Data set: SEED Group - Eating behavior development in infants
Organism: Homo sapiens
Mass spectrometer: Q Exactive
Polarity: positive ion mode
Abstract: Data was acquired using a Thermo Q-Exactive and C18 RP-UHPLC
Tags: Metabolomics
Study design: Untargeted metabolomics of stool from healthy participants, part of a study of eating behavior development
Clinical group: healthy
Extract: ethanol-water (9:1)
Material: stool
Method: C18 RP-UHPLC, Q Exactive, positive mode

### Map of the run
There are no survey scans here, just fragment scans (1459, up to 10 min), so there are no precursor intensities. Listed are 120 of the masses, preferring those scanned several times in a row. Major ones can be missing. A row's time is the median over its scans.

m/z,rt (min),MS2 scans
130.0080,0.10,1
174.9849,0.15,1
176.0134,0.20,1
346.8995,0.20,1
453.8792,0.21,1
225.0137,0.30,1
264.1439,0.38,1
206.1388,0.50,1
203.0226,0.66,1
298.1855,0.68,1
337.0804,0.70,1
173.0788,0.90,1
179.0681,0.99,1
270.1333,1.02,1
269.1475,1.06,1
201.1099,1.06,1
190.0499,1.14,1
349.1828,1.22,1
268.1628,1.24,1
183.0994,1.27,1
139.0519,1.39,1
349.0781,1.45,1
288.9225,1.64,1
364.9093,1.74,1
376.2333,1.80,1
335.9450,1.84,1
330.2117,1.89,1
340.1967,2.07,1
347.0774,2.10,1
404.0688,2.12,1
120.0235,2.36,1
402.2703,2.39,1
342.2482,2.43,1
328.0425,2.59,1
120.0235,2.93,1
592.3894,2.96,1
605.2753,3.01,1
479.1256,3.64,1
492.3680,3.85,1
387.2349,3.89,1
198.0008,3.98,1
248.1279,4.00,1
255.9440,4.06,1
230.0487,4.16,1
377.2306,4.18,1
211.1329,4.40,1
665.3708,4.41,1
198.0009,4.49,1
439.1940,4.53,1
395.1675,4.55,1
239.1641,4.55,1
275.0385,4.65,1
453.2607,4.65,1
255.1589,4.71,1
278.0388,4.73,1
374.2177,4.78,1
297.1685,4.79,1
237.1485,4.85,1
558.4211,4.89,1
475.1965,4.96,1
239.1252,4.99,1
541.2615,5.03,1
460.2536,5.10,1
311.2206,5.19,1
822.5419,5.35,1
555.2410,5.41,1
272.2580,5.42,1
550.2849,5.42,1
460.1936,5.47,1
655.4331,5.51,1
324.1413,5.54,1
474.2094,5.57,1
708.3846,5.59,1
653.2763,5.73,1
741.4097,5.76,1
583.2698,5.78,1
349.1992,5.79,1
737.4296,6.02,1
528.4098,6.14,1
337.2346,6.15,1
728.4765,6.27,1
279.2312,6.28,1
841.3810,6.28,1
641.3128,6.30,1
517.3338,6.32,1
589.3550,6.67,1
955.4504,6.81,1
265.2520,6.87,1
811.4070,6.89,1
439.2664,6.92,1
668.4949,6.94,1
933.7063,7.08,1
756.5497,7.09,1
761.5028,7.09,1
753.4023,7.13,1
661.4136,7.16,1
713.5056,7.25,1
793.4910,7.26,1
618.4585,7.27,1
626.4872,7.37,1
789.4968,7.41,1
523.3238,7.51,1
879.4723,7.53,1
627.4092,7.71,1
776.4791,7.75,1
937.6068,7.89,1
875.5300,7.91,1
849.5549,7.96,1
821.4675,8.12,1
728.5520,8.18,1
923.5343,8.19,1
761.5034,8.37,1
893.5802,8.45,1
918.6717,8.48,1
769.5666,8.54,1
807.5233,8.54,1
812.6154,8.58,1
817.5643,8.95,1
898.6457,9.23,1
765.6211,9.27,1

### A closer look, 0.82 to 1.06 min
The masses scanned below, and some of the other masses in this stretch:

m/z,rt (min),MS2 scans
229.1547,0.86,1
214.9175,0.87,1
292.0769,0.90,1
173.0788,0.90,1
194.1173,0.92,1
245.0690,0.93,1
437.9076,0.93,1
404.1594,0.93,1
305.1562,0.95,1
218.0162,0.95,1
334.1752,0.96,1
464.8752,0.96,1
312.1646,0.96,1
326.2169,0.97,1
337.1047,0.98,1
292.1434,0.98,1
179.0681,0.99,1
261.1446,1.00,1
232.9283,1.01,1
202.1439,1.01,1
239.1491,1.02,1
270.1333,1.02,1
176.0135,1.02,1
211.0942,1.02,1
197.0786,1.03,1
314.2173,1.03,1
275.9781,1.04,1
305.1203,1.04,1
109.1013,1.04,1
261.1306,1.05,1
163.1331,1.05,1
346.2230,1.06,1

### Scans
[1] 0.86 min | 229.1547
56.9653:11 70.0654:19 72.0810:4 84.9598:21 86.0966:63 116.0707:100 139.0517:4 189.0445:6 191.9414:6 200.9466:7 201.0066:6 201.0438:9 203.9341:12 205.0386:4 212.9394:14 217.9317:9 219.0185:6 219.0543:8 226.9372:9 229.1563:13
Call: Likely formula C11H20N2O3 ([M+H]+, ion C11H21N2O3+). Confidence 0.93. Class: Carboxylic acids and derivatives.
Assigned peaks:
70.0654: C4H8N+
72.0810: C4H10N+
86.0966: C5H12N+
116.0707: C5H10NO2+
229.1563: C11H21N2O3+ (precursor)
Chance of each structure for C11H20N2O3 [M+H]+:
H-Ile-Pro-OH, CCC(C)C(N)C(=O)N1CCCC1C(=O)O, p=0.14
Leucylproline, CC(C)CC(N)C(=O)N1CCCC1C(=O)O, p=0.11
other, p=0.75

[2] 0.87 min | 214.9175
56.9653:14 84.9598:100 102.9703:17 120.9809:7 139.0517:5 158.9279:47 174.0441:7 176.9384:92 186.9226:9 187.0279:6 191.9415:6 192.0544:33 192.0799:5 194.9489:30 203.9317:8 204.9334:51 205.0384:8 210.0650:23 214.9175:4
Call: Likely inorganic or metal-containing ion. Confidence 0.80.

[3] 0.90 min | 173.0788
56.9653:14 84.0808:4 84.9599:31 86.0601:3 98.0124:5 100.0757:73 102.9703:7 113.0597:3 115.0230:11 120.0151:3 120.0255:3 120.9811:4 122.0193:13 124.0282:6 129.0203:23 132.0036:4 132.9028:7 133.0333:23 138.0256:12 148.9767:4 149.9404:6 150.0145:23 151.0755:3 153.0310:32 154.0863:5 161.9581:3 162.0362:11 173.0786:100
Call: Ion formula probably C6H14NaO4+. This ion alone may not settle the call. Some main peaks are unassigned, so the spectrum may be mixed.

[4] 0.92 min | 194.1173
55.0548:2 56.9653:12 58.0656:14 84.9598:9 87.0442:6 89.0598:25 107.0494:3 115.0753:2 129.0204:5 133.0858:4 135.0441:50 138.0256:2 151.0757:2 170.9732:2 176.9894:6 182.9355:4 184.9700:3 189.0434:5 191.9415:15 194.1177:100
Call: Composition C11H16NO2+; not identified further. Confidence 0.99.
Assigned peaks:
55.0548: C4H7+
58.0656: C3H8N+
87.0442: C4H7O2+
107.0494: C7H7O+ loss of C4H9NO
115.0753: C6H11O2+ loss of C5H5N
135.0441: C8H7O2+ loss of C3H9N
151.0757: C9H11O2+ loss of C2H5N
194.1177: C11H16NO2+ (precursor)
Chance of each structure for C11H16NO2 [M]+:
(4-carboxyphenyl)methyl-trimethylazanium, C[N+](C)(C)Cc1ccc(C(=O)O)cc1, p=0.27
other, p=0.73

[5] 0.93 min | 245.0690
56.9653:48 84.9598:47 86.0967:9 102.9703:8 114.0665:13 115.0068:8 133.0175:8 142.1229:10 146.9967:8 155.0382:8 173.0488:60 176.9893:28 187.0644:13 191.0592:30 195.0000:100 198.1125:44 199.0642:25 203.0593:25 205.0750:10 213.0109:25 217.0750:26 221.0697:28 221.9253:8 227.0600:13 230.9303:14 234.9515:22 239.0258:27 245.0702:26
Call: Mass differences fit CO to 217.0750, C2H2O to 203.0593, CH2O2 to 199.0642. Small ions: 86.0967 C5H12N+. No formula scored well. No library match.

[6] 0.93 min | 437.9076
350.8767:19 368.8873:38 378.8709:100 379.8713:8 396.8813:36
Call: Likely inorganic or metal-containing ion. Confidence 0.80.

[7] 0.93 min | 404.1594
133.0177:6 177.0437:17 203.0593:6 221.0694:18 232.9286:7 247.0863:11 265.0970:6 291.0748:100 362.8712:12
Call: No formula scored well. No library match.

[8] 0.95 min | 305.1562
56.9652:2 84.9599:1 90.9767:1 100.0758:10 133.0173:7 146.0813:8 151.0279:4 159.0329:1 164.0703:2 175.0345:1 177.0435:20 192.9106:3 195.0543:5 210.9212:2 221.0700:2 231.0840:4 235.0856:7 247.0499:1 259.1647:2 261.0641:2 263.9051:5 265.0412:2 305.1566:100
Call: Small ions: 100.0758 C5H10NO+. No formula scored well. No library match.

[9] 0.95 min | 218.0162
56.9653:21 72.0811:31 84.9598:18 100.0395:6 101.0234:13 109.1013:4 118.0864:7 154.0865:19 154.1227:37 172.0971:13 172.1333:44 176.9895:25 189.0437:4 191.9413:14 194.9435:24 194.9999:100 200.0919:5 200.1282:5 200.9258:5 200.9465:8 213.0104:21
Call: No formula scored well. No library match.

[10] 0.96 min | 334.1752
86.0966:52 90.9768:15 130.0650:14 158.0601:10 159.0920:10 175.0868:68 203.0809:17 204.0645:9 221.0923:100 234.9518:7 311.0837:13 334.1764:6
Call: Likely formula C17H23N3O4 ([M+H]+, ion C17H24N3O4+). Confidence 0.95.
Assigned peaks:
86.0966: C5H12N+
130.0650: C9H8N+
158.0601: C10H8NO+
159.0920: C10H11N2+
175.0868: C10H11N2O+
203.0809: C11H11N2O2+
204.0645: C11H10NO3+
221.0923: C11H13N2O3+
334.1764: C17H24N3O4+ (precursor)
Chance of each structure for C17H23N3O4 [M+H]+:
CC(C)CC(N)C(=O)NC(CC1C(=O)Nc2ccccc21)C(=O)O (in silico), p=0.11
other, p=0.89

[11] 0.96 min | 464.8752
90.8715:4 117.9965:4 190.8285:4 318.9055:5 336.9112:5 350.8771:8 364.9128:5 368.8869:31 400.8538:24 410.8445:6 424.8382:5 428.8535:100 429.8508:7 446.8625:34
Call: Likely inorganic or metal-containing ion. Confidence 0.80.

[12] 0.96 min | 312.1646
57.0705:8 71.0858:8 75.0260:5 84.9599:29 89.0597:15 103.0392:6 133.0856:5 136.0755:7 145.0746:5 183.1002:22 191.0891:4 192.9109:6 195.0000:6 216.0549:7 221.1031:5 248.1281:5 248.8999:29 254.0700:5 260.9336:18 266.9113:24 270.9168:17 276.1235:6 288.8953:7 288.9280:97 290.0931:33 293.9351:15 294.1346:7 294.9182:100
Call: Small ions: 103.0392 C4H7O3+, 89.0597 C4H9O2+, 71.0858 C5H11+, 57.0705 C4H9+. No formula scored well. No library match.

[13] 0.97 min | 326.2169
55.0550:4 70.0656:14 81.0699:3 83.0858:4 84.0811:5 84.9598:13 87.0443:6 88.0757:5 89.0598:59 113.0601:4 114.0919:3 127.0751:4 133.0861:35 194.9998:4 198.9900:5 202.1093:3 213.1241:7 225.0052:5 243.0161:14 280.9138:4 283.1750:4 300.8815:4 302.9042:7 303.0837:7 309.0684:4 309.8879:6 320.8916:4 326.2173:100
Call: Composition C14H32NO7+; not identified further. This ion alone may not settle the call. Confidence 0.97.
Assigned peaks:
55.0550: C4H7+
70.0656: C4H8N+
81.0699: C6H9+
83.0858: C6H11+
84.0811: C5H10N+
87.0443: C4H7O2+
88.0757: C4H10NO+
89.0598: C4H9O2+
113.0601: C6H9O2+
114.0919: C6H12NO+
127.0751: C7H11O2+
283.1750: C12H27O7+ loss of C2H5N
326.2173: C14H32NO7+ (precursor)

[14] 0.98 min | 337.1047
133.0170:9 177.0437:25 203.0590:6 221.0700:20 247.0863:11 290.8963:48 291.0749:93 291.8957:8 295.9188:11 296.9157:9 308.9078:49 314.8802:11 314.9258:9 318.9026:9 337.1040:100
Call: Composition C18H18NaO5+; not identified further. This ion alone may not settle the call. Some main peaks are unassigned, so the spectrum may be mixed.

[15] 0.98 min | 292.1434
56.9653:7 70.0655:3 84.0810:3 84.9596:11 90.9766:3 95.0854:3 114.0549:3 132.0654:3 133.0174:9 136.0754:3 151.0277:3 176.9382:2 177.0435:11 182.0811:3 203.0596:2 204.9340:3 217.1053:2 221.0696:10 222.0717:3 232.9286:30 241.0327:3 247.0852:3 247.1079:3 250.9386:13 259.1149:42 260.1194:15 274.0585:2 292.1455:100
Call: Small ions: 132.0654 C5H10NO3+, 114.0549 C5H8NO2+, 95.0854 C7H11+, 84.0810 C5H10N+, 70.0655 C4H8N+. No formula scored well. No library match.

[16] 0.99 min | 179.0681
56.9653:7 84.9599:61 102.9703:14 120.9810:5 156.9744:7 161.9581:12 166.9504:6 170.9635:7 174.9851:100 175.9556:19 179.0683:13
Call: Ion formula probably C8H12NaO3+. This ion alone may not settle the call. Some main peaks are unassigned, so the spectrum may be mixed.

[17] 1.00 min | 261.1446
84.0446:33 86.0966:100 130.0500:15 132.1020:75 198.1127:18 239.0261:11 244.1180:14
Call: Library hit: gamma-Glutamylleucine; C11H20N2O5; [M+H]+; CC(C)CC(NC(=O)CCC(N)C(=O)O)C(=O)O. Isomers are not excluded. (Organic acids and derivatives / Carboxylic acids and derivatives).
Assigned peaks:
84.0446: C4H6NO+
86.0966: C5H12N+
130.0500: C5H8NO3+
132.1020: C6H14NO2+
198.1127: C10H16NO3+ loss of CH5NO2
244.1180: C11H18NO5+ loss of NH3

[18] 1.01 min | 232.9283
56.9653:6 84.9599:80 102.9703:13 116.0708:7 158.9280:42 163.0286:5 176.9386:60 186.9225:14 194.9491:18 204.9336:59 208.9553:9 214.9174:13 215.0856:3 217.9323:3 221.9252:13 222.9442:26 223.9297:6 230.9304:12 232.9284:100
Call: Likely inorganic or metal-containing ion. Confidence 0.80.

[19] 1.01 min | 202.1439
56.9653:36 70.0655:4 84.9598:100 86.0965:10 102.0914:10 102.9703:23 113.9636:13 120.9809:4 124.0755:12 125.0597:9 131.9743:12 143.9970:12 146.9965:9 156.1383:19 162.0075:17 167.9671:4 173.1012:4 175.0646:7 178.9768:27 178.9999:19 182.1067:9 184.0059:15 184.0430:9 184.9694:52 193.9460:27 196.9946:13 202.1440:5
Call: Ion formula probably C10H20NO3+. Some main peaks are unassigned, so the spectrum may be mixed.

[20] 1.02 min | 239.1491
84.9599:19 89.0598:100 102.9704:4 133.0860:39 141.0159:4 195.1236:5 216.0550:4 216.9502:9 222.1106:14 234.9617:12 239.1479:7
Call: Likely pentaethylene glycol, OCCOCCOCCOCCOCCO (C10H22O6, [M+H]+). Confidence 0.86. Class: Organooxygen compounds.
Assigned peaks:
89.0598: C4H9O2+ (piece *CCOCCO)
195.1236: C8H19O5+ loss of C2H4O
239.1479: C10H23O6+ (precursor)
Chance of each structure for C10H22O6 [M+H]+:
pentaethylene glycol, OCCOCCOCCOCCOCCO, p=0.86
other, p=0.14

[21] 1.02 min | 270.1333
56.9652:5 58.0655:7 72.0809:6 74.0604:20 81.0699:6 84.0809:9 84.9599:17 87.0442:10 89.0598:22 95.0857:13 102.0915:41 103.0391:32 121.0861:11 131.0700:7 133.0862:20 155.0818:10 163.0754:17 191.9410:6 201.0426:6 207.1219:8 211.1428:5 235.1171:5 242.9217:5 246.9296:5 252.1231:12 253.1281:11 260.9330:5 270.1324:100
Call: Likely formula C13H19NO5 ([M+H]+, ion C13H20NO5+). Confidence 0.75.
Assigned peaks:
58.0655: C3H8N+
72.0809: C4H10N+
74.0604: C3H8NO+
81.0699: C6H9+
84.0809: C5H10N+
87.0442: C4H7O2+
89.0598: C4H9O2+
95.0857: C7H11+
102.0915: C5H12NO+
103.0391: C4H7O3+
121.0861: C5H13O3+
131.0700: C6H11O3+
163.0754: C10H11O2+
252.1231: C13H18NO4+ loss of H2O
270.1324: C13H20NO5+ (precursor)

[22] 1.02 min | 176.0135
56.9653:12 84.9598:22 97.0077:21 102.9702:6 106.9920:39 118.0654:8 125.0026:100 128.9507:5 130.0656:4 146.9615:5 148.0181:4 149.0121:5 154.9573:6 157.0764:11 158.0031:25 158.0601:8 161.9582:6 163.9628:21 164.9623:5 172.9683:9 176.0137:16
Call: Reads as calcium adduct ion (CaC6H6N3O+). Confidence 0.83.

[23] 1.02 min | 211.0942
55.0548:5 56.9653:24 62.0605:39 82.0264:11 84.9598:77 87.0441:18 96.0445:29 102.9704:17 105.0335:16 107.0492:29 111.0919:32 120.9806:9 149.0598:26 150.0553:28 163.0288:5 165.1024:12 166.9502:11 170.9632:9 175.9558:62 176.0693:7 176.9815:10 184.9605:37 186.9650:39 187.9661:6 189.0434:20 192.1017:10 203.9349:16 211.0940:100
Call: Ion formula probably C9H16NaO4+. This ion alone may not settle the call. Some main peaks are unassigned, so the spectrum may be mixed.

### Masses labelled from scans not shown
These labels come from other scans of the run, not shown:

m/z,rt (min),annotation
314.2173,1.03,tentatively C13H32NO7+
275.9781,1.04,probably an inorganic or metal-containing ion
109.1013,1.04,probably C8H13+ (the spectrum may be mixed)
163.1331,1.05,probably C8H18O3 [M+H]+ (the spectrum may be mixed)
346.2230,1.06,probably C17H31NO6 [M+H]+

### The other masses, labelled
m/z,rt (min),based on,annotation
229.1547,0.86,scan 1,probably C11H20N2O3 [M+H]+
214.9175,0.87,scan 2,probably an inorganic or metal-containing ion
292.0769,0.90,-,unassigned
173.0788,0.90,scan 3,tentatively C6H14NaO4+ (the spectrum may be mixed)
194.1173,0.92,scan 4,C11H16NO2+
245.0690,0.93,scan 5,unassigned
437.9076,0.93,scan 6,probably an inorganic or metal-containing ion
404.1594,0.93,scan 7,unassigned
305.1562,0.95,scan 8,unassigned
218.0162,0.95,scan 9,unassigned
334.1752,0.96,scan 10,probably C17H23N3O4 [M+H]+
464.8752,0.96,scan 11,probably an inorganic or metal-containing ion
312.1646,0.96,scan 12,unassigned
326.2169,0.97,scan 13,probably C14H32NO7+
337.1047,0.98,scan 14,probably C18H18NaO5+ (the spectrum may be mixed)
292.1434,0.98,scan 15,unassigned
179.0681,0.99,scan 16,tentatively C8H12NaO3+ (the spectrum may be mixed)
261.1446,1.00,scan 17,"putatively gamma-Glutamylleucine or an isomer, C11H20N2O5 [M+H]+"
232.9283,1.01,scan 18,probably an inorganic or metal-containing ion
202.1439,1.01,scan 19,tentatively C10H20NO3+ (the spectrum may be mixed)
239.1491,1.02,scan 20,"likely pentaethylene glycol, C10H22O6 [M+H]+, usually a lab contaminant"
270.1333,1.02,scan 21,probably C13H19NO5 [M+H]+
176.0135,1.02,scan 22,probably a calcium adduct ion
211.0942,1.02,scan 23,tentatively C9H16NaO4+ (the spectrum may be mixed)
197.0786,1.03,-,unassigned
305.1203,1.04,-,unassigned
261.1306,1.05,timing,"probably [M+Na]+ of the molecule that gives 239.1491 (likely pentaethylene glycol), usually a lab contaminant"

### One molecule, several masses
- At 1.02 min, 2 masses probably come from one molecule, likely pentaethylene glycol (C10H22O6), usually a lab contaminant: 239.1491 [M+H]+ and 261.1306 [M+Na]+.